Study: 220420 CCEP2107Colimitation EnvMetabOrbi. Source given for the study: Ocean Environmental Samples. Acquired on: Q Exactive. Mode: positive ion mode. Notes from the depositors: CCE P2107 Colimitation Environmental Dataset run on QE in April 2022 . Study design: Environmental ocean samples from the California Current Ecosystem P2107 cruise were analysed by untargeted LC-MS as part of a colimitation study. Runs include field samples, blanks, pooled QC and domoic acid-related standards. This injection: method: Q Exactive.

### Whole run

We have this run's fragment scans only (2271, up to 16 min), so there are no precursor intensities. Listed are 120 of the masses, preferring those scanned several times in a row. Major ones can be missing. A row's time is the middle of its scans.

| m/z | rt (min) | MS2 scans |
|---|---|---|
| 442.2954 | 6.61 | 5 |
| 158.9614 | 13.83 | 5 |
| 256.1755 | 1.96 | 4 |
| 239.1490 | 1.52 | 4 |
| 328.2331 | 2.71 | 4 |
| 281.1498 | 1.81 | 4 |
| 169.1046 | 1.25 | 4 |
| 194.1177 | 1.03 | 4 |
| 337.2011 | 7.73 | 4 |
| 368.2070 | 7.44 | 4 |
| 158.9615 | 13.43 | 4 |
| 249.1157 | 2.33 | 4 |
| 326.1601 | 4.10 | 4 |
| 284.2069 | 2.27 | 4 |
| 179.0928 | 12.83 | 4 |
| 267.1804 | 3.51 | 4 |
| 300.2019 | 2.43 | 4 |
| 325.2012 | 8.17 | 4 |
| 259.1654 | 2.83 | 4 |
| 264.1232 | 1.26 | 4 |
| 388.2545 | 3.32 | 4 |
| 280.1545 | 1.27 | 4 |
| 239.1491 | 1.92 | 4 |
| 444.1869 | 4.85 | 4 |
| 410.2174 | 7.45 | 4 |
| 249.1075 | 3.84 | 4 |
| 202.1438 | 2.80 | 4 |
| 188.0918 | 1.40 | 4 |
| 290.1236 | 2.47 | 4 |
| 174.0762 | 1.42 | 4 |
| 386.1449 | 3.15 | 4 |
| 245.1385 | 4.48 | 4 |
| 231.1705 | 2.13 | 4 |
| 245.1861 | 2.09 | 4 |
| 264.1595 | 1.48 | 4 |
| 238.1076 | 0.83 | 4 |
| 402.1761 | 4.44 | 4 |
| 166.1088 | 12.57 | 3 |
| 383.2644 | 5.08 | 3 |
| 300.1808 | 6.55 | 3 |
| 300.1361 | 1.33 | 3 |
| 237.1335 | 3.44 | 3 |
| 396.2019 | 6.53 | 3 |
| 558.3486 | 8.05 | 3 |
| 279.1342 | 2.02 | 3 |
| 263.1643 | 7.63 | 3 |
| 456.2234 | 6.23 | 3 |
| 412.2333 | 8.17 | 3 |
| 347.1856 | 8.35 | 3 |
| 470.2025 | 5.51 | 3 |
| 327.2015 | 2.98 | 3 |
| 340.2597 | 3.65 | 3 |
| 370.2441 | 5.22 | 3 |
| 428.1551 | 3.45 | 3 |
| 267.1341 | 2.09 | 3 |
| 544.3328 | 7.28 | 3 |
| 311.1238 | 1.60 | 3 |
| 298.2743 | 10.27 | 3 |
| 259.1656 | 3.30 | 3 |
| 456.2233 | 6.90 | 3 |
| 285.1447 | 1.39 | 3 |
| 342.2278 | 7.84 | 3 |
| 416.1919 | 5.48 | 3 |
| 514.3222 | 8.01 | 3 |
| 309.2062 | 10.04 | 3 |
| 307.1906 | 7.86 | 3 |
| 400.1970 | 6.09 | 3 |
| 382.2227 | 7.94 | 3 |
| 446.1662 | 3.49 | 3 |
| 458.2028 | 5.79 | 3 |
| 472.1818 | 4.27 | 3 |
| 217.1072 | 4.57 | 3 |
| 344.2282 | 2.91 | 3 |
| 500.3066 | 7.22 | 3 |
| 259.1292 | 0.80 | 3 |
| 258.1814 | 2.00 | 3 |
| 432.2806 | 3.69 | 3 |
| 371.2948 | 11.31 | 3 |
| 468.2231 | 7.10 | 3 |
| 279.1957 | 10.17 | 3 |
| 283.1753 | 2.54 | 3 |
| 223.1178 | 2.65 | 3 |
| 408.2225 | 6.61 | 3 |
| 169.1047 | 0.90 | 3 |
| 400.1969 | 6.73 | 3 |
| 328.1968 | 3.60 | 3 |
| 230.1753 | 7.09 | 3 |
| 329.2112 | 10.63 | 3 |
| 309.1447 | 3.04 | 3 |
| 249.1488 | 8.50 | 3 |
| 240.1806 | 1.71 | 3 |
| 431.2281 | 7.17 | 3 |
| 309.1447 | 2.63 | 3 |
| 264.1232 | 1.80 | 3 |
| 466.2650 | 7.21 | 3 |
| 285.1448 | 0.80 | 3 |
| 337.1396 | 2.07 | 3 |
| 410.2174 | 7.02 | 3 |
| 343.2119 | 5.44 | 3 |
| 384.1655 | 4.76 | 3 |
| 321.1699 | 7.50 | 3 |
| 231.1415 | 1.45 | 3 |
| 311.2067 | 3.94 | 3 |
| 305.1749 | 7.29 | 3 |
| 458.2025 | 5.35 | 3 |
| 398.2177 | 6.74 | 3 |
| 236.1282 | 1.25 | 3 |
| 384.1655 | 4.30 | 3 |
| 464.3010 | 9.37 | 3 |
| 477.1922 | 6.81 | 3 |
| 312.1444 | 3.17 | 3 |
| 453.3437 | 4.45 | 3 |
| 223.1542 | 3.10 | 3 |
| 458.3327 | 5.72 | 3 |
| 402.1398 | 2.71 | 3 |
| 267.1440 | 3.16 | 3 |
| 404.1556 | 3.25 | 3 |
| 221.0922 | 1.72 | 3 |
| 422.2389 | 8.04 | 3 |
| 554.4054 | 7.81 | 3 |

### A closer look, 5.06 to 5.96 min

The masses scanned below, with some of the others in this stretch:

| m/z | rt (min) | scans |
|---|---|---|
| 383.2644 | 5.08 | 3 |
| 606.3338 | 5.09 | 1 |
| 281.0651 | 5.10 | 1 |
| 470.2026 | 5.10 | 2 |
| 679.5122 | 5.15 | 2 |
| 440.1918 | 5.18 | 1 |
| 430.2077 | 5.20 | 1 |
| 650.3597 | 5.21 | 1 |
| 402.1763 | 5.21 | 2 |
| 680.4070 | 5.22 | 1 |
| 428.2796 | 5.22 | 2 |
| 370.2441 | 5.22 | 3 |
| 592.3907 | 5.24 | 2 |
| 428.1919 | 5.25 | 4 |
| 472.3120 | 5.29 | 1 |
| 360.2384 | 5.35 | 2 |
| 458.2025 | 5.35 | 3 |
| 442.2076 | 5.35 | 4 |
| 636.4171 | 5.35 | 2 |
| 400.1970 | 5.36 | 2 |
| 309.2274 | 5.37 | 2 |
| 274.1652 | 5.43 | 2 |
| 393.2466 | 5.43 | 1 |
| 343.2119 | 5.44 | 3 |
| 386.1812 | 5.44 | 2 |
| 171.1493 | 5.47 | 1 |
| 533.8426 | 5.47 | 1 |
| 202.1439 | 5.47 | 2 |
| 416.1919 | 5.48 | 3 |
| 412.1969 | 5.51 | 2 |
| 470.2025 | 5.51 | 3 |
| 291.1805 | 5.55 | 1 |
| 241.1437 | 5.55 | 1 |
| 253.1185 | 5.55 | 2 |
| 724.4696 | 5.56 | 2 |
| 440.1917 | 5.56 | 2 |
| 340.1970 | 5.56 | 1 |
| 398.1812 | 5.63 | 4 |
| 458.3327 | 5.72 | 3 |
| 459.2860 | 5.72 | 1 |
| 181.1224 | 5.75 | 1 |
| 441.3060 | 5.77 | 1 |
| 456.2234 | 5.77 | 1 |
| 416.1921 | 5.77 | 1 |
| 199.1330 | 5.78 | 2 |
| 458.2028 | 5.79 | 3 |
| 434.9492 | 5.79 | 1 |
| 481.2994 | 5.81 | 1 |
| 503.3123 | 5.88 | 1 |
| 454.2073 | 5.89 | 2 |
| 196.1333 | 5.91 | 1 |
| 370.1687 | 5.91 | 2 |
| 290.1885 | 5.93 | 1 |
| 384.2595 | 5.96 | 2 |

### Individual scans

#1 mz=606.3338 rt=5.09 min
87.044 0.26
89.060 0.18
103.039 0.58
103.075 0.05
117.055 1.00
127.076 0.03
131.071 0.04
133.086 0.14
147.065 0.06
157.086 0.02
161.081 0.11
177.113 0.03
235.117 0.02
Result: Likely COC(=O)COCCOCCOCCOCCOCCOCCOCCOCCOCCOCCOCC(=O)O (C25H48O15, [M+NH4]+). Class: Carboxylic acids and derivatives.
Structure candidates for C25H48O15 [M+NH4]+, most likely first: COC(=O)COCCOCCOCCOCCOCCOCCOCCOCCOCCOCCOCC(=O)O: 71%; other: 29%
Fragment ions: 161.081 C7H13O4+ (piece *CCOCCOCC(=O)OC); 147.065 C6H11O4+; 133.086 C6H13O3+; 131.071 C6H11O3+; 117.055 C5H9O3+ (piece *CCOCC(=O)OC); 103.075 C5H11O2+; 103.039 C4H7O3+; 89.060 C4H9O2+; 87.044 C4H7O2+

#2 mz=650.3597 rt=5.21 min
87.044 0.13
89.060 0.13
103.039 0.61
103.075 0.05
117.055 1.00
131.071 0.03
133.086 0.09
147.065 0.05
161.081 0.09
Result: Likely COC(=O)COCCOCCOCCOCCOCCOCCOCCOCCOCCOCCOCCOCC(=O)O (C27H52O16, [M+NH4]+). Class: Carboxylic acids and derivatives.
Structure candidates for C27H52O16 [M+NH4]+, most likely first: COC(=O)COCCOCCOCCOCCOCCOCCOCCOCCOCCOCCOCCOCC(=O)O: 71%; other: 29%
Fragment ions: 161.081 C7H13O4+ (piece *CCOCCOCC(=O)OC); 147.065 C6H11O4+; 133.086 C6H13O3+; 117.055 C5H9O3+ (piece *CCOCC(=O)OC); 103.075 C5H11O2+; 103.039 C4H7O3+; 89.060 C4H9O2+; 87.044 C4H7O2+

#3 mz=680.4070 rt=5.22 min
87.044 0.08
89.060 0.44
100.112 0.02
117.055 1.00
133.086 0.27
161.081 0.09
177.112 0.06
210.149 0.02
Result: [M+NH4]+ of C29H58O16; best candidate, uncertain: COC(=O)COCCOCCOCCOCCOCCOCCOCCOCCOCCOCCOCCOCCOCCO. Class: Carboxylic acids and derivatives.
Structure candidates for C29H58O16 [M+NH4]+, most likely first: COC(=O)COCCOCCOCCOCCOCCOCCOCCOCCOCCOCCOCCOCCOCCO: 69%; O=C(O)CCOCCOCCOCCOCCOCCOCCOCCOCCOCCOCCOCCOCCOCCO: 3%; other: 28%
Fragment ions: 177.112 C8H17O4+; 161.081 C7H13O4+; 133.086 C6H13O3+; 117.055 C5H9O3+; 89.060 C4H9O2+; 87.044 C4H7O2+

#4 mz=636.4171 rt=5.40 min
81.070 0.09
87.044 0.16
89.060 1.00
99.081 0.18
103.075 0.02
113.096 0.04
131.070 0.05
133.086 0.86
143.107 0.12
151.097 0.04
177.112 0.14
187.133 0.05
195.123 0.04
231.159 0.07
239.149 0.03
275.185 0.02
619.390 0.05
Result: C28H62NO14+; most likely C28H58O14 as [M+NH4]+. No structure assigned.
Fragment ions: 619.390 C28H59O14+; 231.159 C12H23O4+; 195.123 C8H19O5+; 187.133 C10H19O3+; 177.112 C8H17O4+; 143.107 C8H15O2+; 133.086 C6H13O3+; 131.070 C6H11O3+; 113.096 C7H13O+; 99.081 C6H11O+; 89.060 C4H9O2+; 87.044 C4H7O2+; 81.070 C6H9+

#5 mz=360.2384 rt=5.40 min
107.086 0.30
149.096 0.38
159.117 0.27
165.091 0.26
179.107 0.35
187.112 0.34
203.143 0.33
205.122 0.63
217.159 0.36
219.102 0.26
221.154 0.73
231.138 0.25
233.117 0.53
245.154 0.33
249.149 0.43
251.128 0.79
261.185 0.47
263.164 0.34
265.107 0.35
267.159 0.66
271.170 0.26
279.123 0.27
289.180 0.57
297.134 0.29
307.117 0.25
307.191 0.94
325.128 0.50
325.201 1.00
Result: C18H34NO6+; most likely C18H30O6 as [M+NH4]+. No structure assigned.
Fragment ions: 325.201 C18H29O5+; 307.191 C18H27O4+; 289.180 C18H25O3+; 271.170 C18H23O2+; 267.159 C15H23O4+; 263.164 C16H23O3+; 261.185 C17H25O2+; 249.149 C15H21O3+; 245.154 C16H21O2+; 231.138 C15H19O2+; 217.159 C15H21O+; 187.112 C13H15O+; 179.107 C11H15O2+; 165.091 C10H13O2+; 159.117 C12H15+; 149.096 C10H13O+; 107.086 C8H11+

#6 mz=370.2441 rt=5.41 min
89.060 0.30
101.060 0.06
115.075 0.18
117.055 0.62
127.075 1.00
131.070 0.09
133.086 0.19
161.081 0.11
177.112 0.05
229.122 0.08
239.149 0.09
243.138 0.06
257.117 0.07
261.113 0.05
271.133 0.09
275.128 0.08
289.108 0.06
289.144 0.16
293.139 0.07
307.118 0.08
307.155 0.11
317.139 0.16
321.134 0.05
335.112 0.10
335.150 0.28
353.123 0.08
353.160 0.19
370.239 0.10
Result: C16H36NO8+; most likely C16H32O8 as [M+NH4]+. No structure assigned.
Fragment ions: 239.149 C10H23O6+; 177.112 C8H17O4+; 161.081 C7H13O4+; 133.086 C6H13O3+; 131.070 C6H11O3+; 127.075 C7H11O2+; 117.055 C5H9O3+; 115.075 C6H11O2+; 101.060 C5H9O2+; 89.060 C4H9O2+

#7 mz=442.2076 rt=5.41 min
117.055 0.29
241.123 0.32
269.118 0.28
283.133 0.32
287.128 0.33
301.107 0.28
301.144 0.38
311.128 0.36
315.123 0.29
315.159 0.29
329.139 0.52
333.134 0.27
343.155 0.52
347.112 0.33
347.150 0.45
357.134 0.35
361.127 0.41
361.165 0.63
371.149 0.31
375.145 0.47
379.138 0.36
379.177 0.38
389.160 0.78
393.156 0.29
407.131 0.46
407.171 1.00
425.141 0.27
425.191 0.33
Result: C21H32NO9+; most likely C21H28O9 as [M+NH4]+. No structure assigned.
Fragment ions: 407.171 C21H27O8+; 393.156 C20H25O8+; 389.160 C21H25O7+; 379.138 C19H23O8+; 375.145 C20H23O7+; 371.149 C21H23O6+; 361.165 C20H25O6+; 357.134 C20H21O6+; 347.150 C19H23O6+; 347.112 C18H19O7+; 343.155 C20H23O5+; 333.134 C18H21O6+; 329.139 C19H21O5+; 315.159 C19H23O4+; 315.123 C18H19O5+; 311.128 C19H19O4+; 301.144 C18H21O4+; 283.133 C18H19O3+; 241.123 C16H17O2+; 117.055 C5H9O3+

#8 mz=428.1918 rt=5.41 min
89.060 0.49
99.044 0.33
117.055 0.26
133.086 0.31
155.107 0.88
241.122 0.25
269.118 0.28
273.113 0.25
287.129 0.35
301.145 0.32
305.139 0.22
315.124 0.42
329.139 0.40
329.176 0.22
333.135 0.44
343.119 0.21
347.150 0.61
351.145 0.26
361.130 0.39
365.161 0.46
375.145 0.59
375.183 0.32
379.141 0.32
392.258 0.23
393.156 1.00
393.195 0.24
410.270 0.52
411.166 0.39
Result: C20H30NO9+; most likely C20H26O9 as [M+NH4]+. No structure assigned.
Fragment ions: 411.166 C20H27O9+; 393.156 C20H25O8+; 375.145 C20H23O7+; 343.119 C19H19O6+; 333.135 C18H21O6+; 329.139 C19H21O5+; 315.124 C18H19O5+; 305.139 C17H21O5+; 301.145 C18H21O4+; 287.129 C17H19O4+; 269.118 C17H17O3+; 155.107 C9H15O2+; 133.086 C6H13O3+; 117.055 C5H9O3+; 99.044 C5H7O2+; 89.060 C4H9O2+

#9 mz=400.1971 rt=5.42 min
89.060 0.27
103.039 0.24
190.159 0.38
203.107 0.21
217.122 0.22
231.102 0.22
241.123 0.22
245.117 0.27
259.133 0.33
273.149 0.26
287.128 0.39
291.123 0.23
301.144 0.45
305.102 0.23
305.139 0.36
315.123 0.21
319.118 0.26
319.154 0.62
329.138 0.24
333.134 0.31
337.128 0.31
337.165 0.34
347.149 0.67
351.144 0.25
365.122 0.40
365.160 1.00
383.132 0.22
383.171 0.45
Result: Composition C19H30NO8+; not identified further.
Fragment ions: 383.171 C19H27O8+; 365.160 C19H25O7+; 351.144 C18H23O7+; 347.149 C19H23O6+; 337.165 C18H25O6+; 337.128 C17H21O7+; 333.134 C18H21O6+; 329.138 C19H21O5+; 319.154 C18H23O5+; 319.118 C17H19O6+; 315.123 C18H19O5+; 305.139 C17H21O5+; 305.102 C16H17O6+; 301.144 C18H21O4+; 291.123 C16H19O5+; 287.128 C17H19O4+; 273.149 C17H21O3+; 259.133 C16H19O3+; 241.123 C16H17O2+; 217.122 C14H17O2+; 203.107 C13H15O2+; 190.159 C13H20N+; 103.039 C4H7O3+; 89.060 C4H9O2+

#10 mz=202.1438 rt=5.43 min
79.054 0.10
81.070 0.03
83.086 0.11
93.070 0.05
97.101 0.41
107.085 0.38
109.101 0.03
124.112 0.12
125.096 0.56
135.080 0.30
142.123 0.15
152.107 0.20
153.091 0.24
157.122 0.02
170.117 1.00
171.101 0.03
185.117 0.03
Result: C10H20NO3+; most likely C10H19NO3 as [M+H]+. No structure assigned. Class: Fatty Acyls.
Structure candidates for C10H19NO3 [M+H]+, most likely first: methyl 9-amino-9-oxononanoate, COC(=O)CCCCCCCC(N)=O: 42%; 10-amino-10-oxodecanoic acid, NC(=O)CCCCCCCCC(=O)O: 3%; 8-amino-3,6-dimethyl-8-oxooctanoic acid, CC(CCC(C)CC(=O)O)CC(N)=O: 3%; other: 52%
Fragment ions: 170.117 C9H16NO2+; 153.091 C9H13O2+; 152.107 C9H14NO+; 142.123 C8H16NO+; 135.080 C9H11O+; 125.096 C8H13O+; 124.112 C8H14N+; 107.085 C8H11+; 97.101 C7H13+; 93.070 C7H9+; 83.086 C6H11+; 79.054 C6H7+

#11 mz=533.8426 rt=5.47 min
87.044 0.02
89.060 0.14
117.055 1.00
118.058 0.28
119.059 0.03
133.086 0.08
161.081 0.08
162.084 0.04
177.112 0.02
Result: By mass alone: 161.081 C7H13O4+, 133.086 C6H13O3+, 117.055 C5H9O3+, 89.060 C4H9O2+. Formula: undetermined. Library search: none.

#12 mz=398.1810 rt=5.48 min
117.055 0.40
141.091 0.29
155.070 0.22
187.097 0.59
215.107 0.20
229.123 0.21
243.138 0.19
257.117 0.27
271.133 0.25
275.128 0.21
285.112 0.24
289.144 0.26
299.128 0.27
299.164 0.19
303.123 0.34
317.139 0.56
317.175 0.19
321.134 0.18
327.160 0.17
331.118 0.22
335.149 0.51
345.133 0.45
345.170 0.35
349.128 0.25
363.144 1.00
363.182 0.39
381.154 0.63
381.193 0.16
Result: C19H28NO8+; most likely C19H24O8 as [M+NH4]+. No structure assigned.
Fragment ions: 381.154 C19H25O8+; 363.144 C19H23O7+; 349.128 C18H21O7+; 345.133 C19H21O6+; 335.149 C18H23O6+; 331.118 C18H19O6+; 321.134 C17H21O6+; 317.139 C18H21O5+; 303.123 C17H19O5+; 299.128 C18H19O4+; 289.144 C17H21O4+; 285.112 C17H17O4+; 275.128 C16H19O4+; 271.133 C17H19O3+; 257.117 C16H17O3+; 243.138 C16H19O2+; 229.123 C15H17O2+; 215.107 C14H15O2+; 187.097 C9H15O4+; 155.070 C8H11O3+; 141.091 C8H13O2+; 117.055 C5H9O3+

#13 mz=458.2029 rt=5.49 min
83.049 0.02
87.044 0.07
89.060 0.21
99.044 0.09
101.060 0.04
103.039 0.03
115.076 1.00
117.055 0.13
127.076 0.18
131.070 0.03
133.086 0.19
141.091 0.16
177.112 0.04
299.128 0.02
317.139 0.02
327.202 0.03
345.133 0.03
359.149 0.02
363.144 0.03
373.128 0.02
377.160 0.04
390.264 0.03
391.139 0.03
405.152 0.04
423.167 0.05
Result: C21H32NO10+; most likely C21H28O10 as [M+NH4]+. No structure assigned.
Fragment ions: 141.091 C8H13O2+; 133.086 C6H13O3+; 127.076 C7H11O2+; 117.055 C5H9O3+; 115.076 C6H11O2+; 99.044 C5H7O2+; 89.060 C4H9O2+; 87.044 C4H7O2+

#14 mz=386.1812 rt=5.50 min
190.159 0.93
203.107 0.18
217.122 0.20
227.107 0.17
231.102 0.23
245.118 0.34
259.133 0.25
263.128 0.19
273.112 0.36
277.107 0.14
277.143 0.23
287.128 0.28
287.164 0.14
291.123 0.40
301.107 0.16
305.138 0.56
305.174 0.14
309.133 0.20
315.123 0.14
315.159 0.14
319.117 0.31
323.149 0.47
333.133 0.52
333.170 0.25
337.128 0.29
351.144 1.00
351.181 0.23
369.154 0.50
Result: Composition C18H28NO8+; not identified further.
Fragment ions: 369.154 C18H25O8+; 351.144 C18H23O7+; 337.128 C17H21O7+; 333.133 C18H21O6+; 323.149 C17H23O6+; 319.117 C17H19O6+; 315.123 C18H19O5+; 309.133 C16H21O6+; 305.138 C17H21O5+; 301.107 C17H17O5+; 291.123 C16H19O5+; 287.128 C17H19O4+; 277.143 C16H21O4+; 277.107 C15H17O5+; 273.112 C16H17O4+; 263.128 C15H19O4+; 259.133 C16H19O3+; 245.118 C15H17O3+; 227.107 C15H15O2+; 217.122 C14H17O2+; 203.107 C13H15O2+; 190.159 C13H20N+

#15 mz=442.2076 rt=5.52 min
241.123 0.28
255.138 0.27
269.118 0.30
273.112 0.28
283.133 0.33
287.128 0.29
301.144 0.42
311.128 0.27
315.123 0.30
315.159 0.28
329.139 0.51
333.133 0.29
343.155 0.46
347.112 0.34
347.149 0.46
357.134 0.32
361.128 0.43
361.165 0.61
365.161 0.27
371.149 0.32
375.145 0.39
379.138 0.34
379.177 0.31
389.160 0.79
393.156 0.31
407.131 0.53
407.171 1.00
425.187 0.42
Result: C21H32NO9+; most likely C21H28O9 as [M+NH4]+. No structure assigned.
Fragment ions: 407.171 C21H27O8+; 393.156 C20H25O8+; 389.160 C21H25O7+; 379.177 C20H27O7+; 379.138 C19H23O8+; 375.145 C20H23O7+; 371.149 C21H23O6+; 365.161 C19H25O7+; 361.165 C20H25O6+; 361.128 C19H21O7+; 357.134 C20H21O6+; 347.149 C19H23O6+; 347.112 C18H19O7+; 343.155 C20H23O5+; 333.133 C18H21O6+; 329.139 C19H21O5+; 315.159 C19H23O4+; 315.123 C18H19O5+; 311.128 C19H19O4+; 301.144 C18H21O4+; 283.133 C18H19O3+; 241.123 C16H17O2+

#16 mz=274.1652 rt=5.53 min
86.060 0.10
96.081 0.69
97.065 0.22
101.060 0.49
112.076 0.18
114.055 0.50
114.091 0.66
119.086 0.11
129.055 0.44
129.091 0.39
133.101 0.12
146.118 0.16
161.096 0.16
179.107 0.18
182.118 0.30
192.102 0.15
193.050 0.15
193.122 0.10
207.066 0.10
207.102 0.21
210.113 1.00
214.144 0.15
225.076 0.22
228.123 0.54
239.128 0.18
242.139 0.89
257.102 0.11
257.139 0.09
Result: Composition C13H24NO5+; not identified further. Class: Fatty Acyls.
Fragment ions: 257.139 C13H21O5+; 242.139 C12H20NO4+; 239.128 C13H19O4+; 228.123 C11H18NO4+; 214.144 C11H20NO3+; 210.113 C11H16NO3+; 207.102 C12H15O3+; 193.122 C12H17O2+; 192.102 C11H14NO2+; 182.118 C10H16NO2+; 179.107 C11H15O2+; 161.096 C11H13O+; 146.118 C7H16NO2+; 133.101 C10H13+; 129.091 C7H13O2+; 129.055 C6H9O3+; 119.086 C9H11+; 114.091 C6H12NO+; 114.055 C5H8NO2+; 112.076 C6H10NO+; 101.060 C5H9O2+; 97.065 C6H9O+; 96.081 C6H10N+; 86.060 C4H8NO+

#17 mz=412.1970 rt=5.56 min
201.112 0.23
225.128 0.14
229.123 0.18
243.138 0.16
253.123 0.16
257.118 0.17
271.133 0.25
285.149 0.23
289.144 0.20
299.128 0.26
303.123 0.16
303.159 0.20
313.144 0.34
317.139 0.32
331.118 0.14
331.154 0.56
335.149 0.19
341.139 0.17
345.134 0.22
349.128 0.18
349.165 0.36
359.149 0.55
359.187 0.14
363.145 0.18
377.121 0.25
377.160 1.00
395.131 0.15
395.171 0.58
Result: C20H30NO8+; most likely C20H26O8 as [M+NH4]+. No structure assigned.
Fragment ions: 395.171 C20H27O8+; 377.160 C20H25O7+; 363.145 C19H23O7+; 359.149 C20H23O6+; 349.165 C19H25O6+; 349.128 C18H21O7+; 345.134 C19H21O6+; 341.139 C20H21O5+; 335.149 C18H23O6+; 331.154 C19H23O5+; 331.118 C18H19O6+; 317.139 C18H21O5+; 313.144 C19H21O4+; 303.159 C18H23O4+; 303.123 C17H19O5+; 299.128 C18H19O4+; 289.144 C17H21O4+; 285.149 C18H21O3+; 271.133 C17H19O3+; 253.123 C17H17O2+; 243.138 C16H19O2+; 229.123 C15H17O2+; 225.128 C16H17O+; 201.112 C10H17O4+

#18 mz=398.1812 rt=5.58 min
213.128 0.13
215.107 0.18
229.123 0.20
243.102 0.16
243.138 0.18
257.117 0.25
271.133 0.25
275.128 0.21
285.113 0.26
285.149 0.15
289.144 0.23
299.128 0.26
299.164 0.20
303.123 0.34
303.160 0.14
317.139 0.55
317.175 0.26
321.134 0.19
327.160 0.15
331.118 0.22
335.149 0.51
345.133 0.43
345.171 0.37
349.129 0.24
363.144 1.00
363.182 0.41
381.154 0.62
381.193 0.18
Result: C19H28NO8+; most likely C19H24O8 as [M+NH4]+. No structure assigned.
Fragment ions: 381.154 C19H25O8+; 363.144 C19H23O7+; 349.129 C18H21O7+; 345.133 C19H21O6+; 335.149 C18H23O6+; 331.118 C18H19O6+; 321.134 C17H21O6+; 317.139 C18H21O5+; 303.160 C18H23O4+; 303.123 C17H19O5+; 299.128 C18H19O4+; 289.144 C17H21O4+; 285.149 C18H21O3+; 285.113 C17H17O4+; 275.128 C16H19O4+; 271.133 C17H19O3+; 257.117 C16H17O3+; 243.138 C16H19O2+; 229.123 C15H17O2+; 215.107 C14H15O2+; 213.128 C15H17O+

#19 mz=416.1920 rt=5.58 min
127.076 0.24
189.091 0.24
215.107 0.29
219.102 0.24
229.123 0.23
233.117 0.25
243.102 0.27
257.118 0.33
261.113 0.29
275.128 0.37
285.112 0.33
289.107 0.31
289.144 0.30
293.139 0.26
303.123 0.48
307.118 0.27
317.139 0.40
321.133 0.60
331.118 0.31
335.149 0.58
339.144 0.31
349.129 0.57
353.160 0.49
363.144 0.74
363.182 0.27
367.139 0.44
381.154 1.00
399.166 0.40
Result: C19H30NO9+; most likely C19H26O9 as [M+NH4]+. No structure assigned.
Fragment ions: 399.166 C19H27O9+; 381.154 C19H25O8+; 367.139 C18H23O8+; 363.144 C19H23O7+; 353.160 C18H25O7+; 349.129 C18H21O7+; 339.144 C17H23O7+; 335.149 C18H23O6+; 331.118 C18H19O6+; 321.133 C17H21O6+; 317.139 C18H21O5+; 307.118 C16H19O6+; 303.123 C17H19O5+; 293.139 C16H21O5+; 289.144 C17H21O4+; 289.107 C16H17O5+; 285.112 C17H17O4+; 275.128 C16H19O4+; 257.118 C16H17O3+; 233.117 C14H17O3+; 219.102 C13H15O3+; 215.107 C14H15O2+; 189.091 C12H13O2+; 127.076 C7H11O2+

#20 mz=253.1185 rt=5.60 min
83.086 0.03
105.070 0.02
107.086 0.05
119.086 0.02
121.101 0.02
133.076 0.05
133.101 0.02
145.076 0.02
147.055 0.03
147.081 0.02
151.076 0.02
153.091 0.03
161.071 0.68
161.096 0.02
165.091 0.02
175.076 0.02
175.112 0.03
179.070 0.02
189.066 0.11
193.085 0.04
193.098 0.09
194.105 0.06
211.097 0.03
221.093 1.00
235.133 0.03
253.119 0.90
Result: C12H17N2O4+; most likely C12H16N2O4 as [M+H]+. No structure assigned.
Structure candidates for C12H16N2O4 [M+H]+, most likely first: methyl 3-[5-(3-methoxy-3-oxopropyl)pyrazin-2-yl]propanoate, COC(=O)CCc1cnc(CCC(=O)OC)cn1: 11%; other: 89%
Fragment ions: 253.119 C12H17N2O4+ precursor; 221.093 C11H13N2O3+; 193.098 C10H13N2O2+; 189.066 C10H9N2O2+; 161.071 C9H9N2O+; 133.076 C8H9N2+; 107.086 C8H11+

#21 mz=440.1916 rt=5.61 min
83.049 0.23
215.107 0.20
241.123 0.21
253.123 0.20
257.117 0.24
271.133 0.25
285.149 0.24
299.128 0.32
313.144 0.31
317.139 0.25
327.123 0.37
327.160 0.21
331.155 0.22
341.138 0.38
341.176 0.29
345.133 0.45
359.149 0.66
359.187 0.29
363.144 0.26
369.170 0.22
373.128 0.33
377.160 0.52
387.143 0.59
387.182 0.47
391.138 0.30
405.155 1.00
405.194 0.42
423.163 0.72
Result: C21H30NO9+; most likely C21H26O9 as [M+NH4]+. No structure assigned.
Fragment ions: 405.155 C21H25O8+; 391.138 C20H23O8+; 387.143 C21H23O7+; 377.160 C20H25O7+; 373.128 C20H21O7+; 363.144 C19H23O7+; 359.149 C20H23O6+; 345.133 C19H21O6+; 341.138 C20H21O5+; 331.155 C19H23O5+; 327.160 C20H23O4+; 327.123 C19H19O5+; 317.139 C18H21O5+; 313.144 C19H21O4+; 299.128 C18H19O4+; 285.149 C18H21O3+; 271.133 C17H19O3+; 257.117 C16H17O3+; 241.123 C16H17O2+; 215.107 C14H15O2+; 83.049 C5H7O+

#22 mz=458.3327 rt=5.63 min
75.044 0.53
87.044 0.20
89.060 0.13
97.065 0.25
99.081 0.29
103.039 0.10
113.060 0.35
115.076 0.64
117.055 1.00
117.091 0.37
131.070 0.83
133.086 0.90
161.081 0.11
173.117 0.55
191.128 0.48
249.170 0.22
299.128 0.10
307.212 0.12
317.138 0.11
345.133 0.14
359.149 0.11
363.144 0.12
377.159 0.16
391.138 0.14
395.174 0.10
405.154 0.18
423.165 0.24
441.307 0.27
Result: C21H48NO9+; most likely C21H44O9 as [M+NH4]+. No structure assigned.
Fragment ions: 441.307 C21H45O9+; 249.170 C12H25O5+; 191.128 C9H19O4+; 173.117 C9H17O3+; 161.081 C7H13O4+; 133.086 C6H13O3+; 131.070 C6H11O3+; 117.091 C6H13O2+; 117.055 C5H9O3+; 115.076 C6H11O2+; 113.060 C6H9O2+; 103.039 C4H7O3+; 99.081 C6H11O+; 97.065 C6H9O+; 89.060 C4H9O2+; 87.044 C4H7O2+; 75.044 C3H7O2+

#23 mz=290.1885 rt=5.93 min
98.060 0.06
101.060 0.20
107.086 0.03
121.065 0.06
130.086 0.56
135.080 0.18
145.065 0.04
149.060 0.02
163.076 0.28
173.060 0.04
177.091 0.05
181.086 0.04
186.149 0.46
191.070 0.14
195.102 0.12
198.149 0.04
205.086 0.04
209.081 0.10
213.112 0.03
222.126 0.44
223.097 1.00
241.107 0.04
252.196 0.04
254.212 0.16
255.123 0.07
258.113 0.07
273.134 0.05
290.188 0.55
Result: Probably not a sample metabolite as such: calcium adduct ion, CaC12H30N2O3+.

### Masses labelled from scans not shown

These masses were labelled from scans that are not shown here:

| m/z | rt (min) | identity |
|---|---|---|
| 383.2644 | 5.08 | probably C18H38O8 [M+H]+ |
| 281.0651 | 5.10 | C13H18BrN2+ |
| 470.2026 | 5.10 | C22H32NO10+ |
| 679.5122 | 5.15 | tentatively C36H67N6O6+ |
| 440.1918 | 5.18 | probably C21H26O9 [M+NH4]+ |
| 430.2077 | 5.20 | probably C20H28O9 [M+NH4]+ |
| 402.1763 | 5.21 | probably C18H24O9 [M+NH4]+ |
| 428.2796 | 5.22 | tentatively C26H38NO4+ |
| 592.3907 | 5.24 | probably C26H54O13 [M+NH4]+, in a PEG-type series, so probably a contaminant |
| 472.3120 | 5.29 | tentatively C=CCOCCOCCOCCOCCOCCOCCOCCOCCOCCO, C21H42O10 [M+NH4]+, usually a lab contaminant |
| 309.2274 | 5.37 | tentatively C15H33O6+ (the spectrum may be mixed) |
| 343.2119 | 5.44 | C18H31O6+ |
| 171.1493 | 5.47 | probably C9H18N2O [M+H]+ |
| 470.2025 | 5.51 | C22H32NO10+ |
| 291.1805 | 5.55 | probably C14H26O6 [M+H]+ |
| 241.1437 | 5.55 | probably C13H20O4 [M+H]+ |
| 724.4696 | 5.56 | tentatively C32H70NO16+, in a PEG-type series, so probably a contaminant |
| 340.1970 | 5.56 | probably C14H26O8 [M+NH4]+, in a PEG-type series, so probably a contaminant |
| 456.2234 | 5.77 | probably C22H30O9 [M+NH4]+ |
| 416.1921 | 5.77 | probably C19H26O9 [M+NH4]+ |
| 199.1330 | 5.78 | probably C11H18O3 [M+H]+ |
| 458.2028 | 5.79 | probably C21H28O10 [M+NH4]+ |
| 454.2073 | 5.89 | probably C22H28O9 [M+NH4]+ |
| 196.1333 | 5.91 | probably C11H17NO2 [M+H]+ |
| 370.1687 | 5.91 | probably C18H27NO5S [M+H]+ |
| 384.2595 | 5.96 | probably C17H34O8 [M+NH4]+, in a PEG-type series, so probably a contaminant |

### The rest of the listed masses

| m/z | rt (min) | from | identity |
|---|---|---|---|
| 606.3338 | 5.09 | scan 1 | likely COC(=O)COCCOCCOCCOCCOCCOCCOCCOCCOCCOCCOCC(=O)O, C25H48O15 [M+NH4]+, usually a lab contaminant |
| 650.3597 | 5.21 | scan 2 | likely COC(=O)COCCOCCOCCOCCOCCOCCOCCOCCOCCOCCOCCOCC(=O)O, C27H52O16 [M+NH4]+, usually a lab contaminant |
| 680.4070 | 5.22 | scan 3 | tentatively COC(=O)COCCOCCOCCOCCOCCOCCOCCOCCOCCOCCOCCOCCOCCO, C29H58O16 [M+NH4]+, usually a lab contaminant |
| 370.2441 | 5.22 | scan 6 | probably C16H32O8 [M+NH4]+, in a PEG-type series, so probably a contaminant |
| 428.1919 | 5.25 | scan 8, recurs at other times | probably C20H26O9 [M+NH4]+ (perhaps background, or a peak's tail) |
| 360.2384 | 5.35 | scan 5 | probably C18H30O6 [M+NH4]+ |
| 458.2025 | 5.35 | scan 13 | probably C21H28O10 [M+NH4]+ |
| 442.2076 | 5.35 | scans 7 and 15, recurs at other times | probably C21H28O9 [M+NH4]+ (perhaps background, or a peak's tail) |
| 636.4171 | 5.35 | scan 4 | probably C28H58O14 [M+NH4]+, in a PEG-type series, so probably a contaminant |
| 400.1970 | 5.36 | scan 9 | C19H30NO8+ |
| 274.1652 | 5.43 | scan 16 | C13H24NO5+ |
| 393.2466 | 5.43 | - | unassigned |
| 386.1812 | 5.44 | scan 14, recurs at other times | C18H28NO8+ (perhaps background, or a peak's tail) |
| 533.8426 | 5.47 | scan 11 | unassigned |
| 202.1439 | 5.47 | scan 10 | probably C10H19NO3 [M+H]+ |
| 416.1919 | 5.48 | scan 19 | probably C19H26O9 [M+NH4]+ |
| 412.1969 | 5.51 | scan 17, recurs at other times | probably C20H26O8 [M+NH4]+ (perhaps background, or a peak's tail) |
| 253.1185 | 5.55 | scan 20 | probably C12H16N2O4 [M+H]+ |
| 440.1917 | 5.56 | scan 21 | probably C21H26O9 [M+NH4]+ |
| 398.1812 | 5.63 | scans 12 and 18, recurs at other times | probably C19H24O8 [M+NH4]+ (perhaps background, or a peak's tail) |
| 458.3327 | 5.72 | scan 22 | probably C21H44O9 [M+NH4]+ |
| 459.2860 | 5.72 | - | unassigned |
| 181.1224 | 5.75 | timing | probably [M+H-H2O]+ of the molecule that gives 199.1330 (C11H18O3) |
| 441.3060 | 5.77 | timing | probably [M+H]+ of the molecule that gives 458.3327 (C21H44O9) |
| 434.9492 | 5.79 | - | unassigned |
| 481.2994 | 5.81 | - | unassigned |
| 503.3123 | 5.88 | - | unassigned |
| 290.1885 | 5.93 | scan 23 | probably a calcium adduct ion |

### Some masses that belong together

- At 5.72 min, 2 masses probably come from one molecule, C21H44O9: 458.3327 [M+NH4]+ and 441.3060 [M+H]+.
- At 5.78 min, 2 masses probably come from one molecule, C11H18O3: 199.1330 [M+H]+ and 181.1224 [M+H-H2O]+.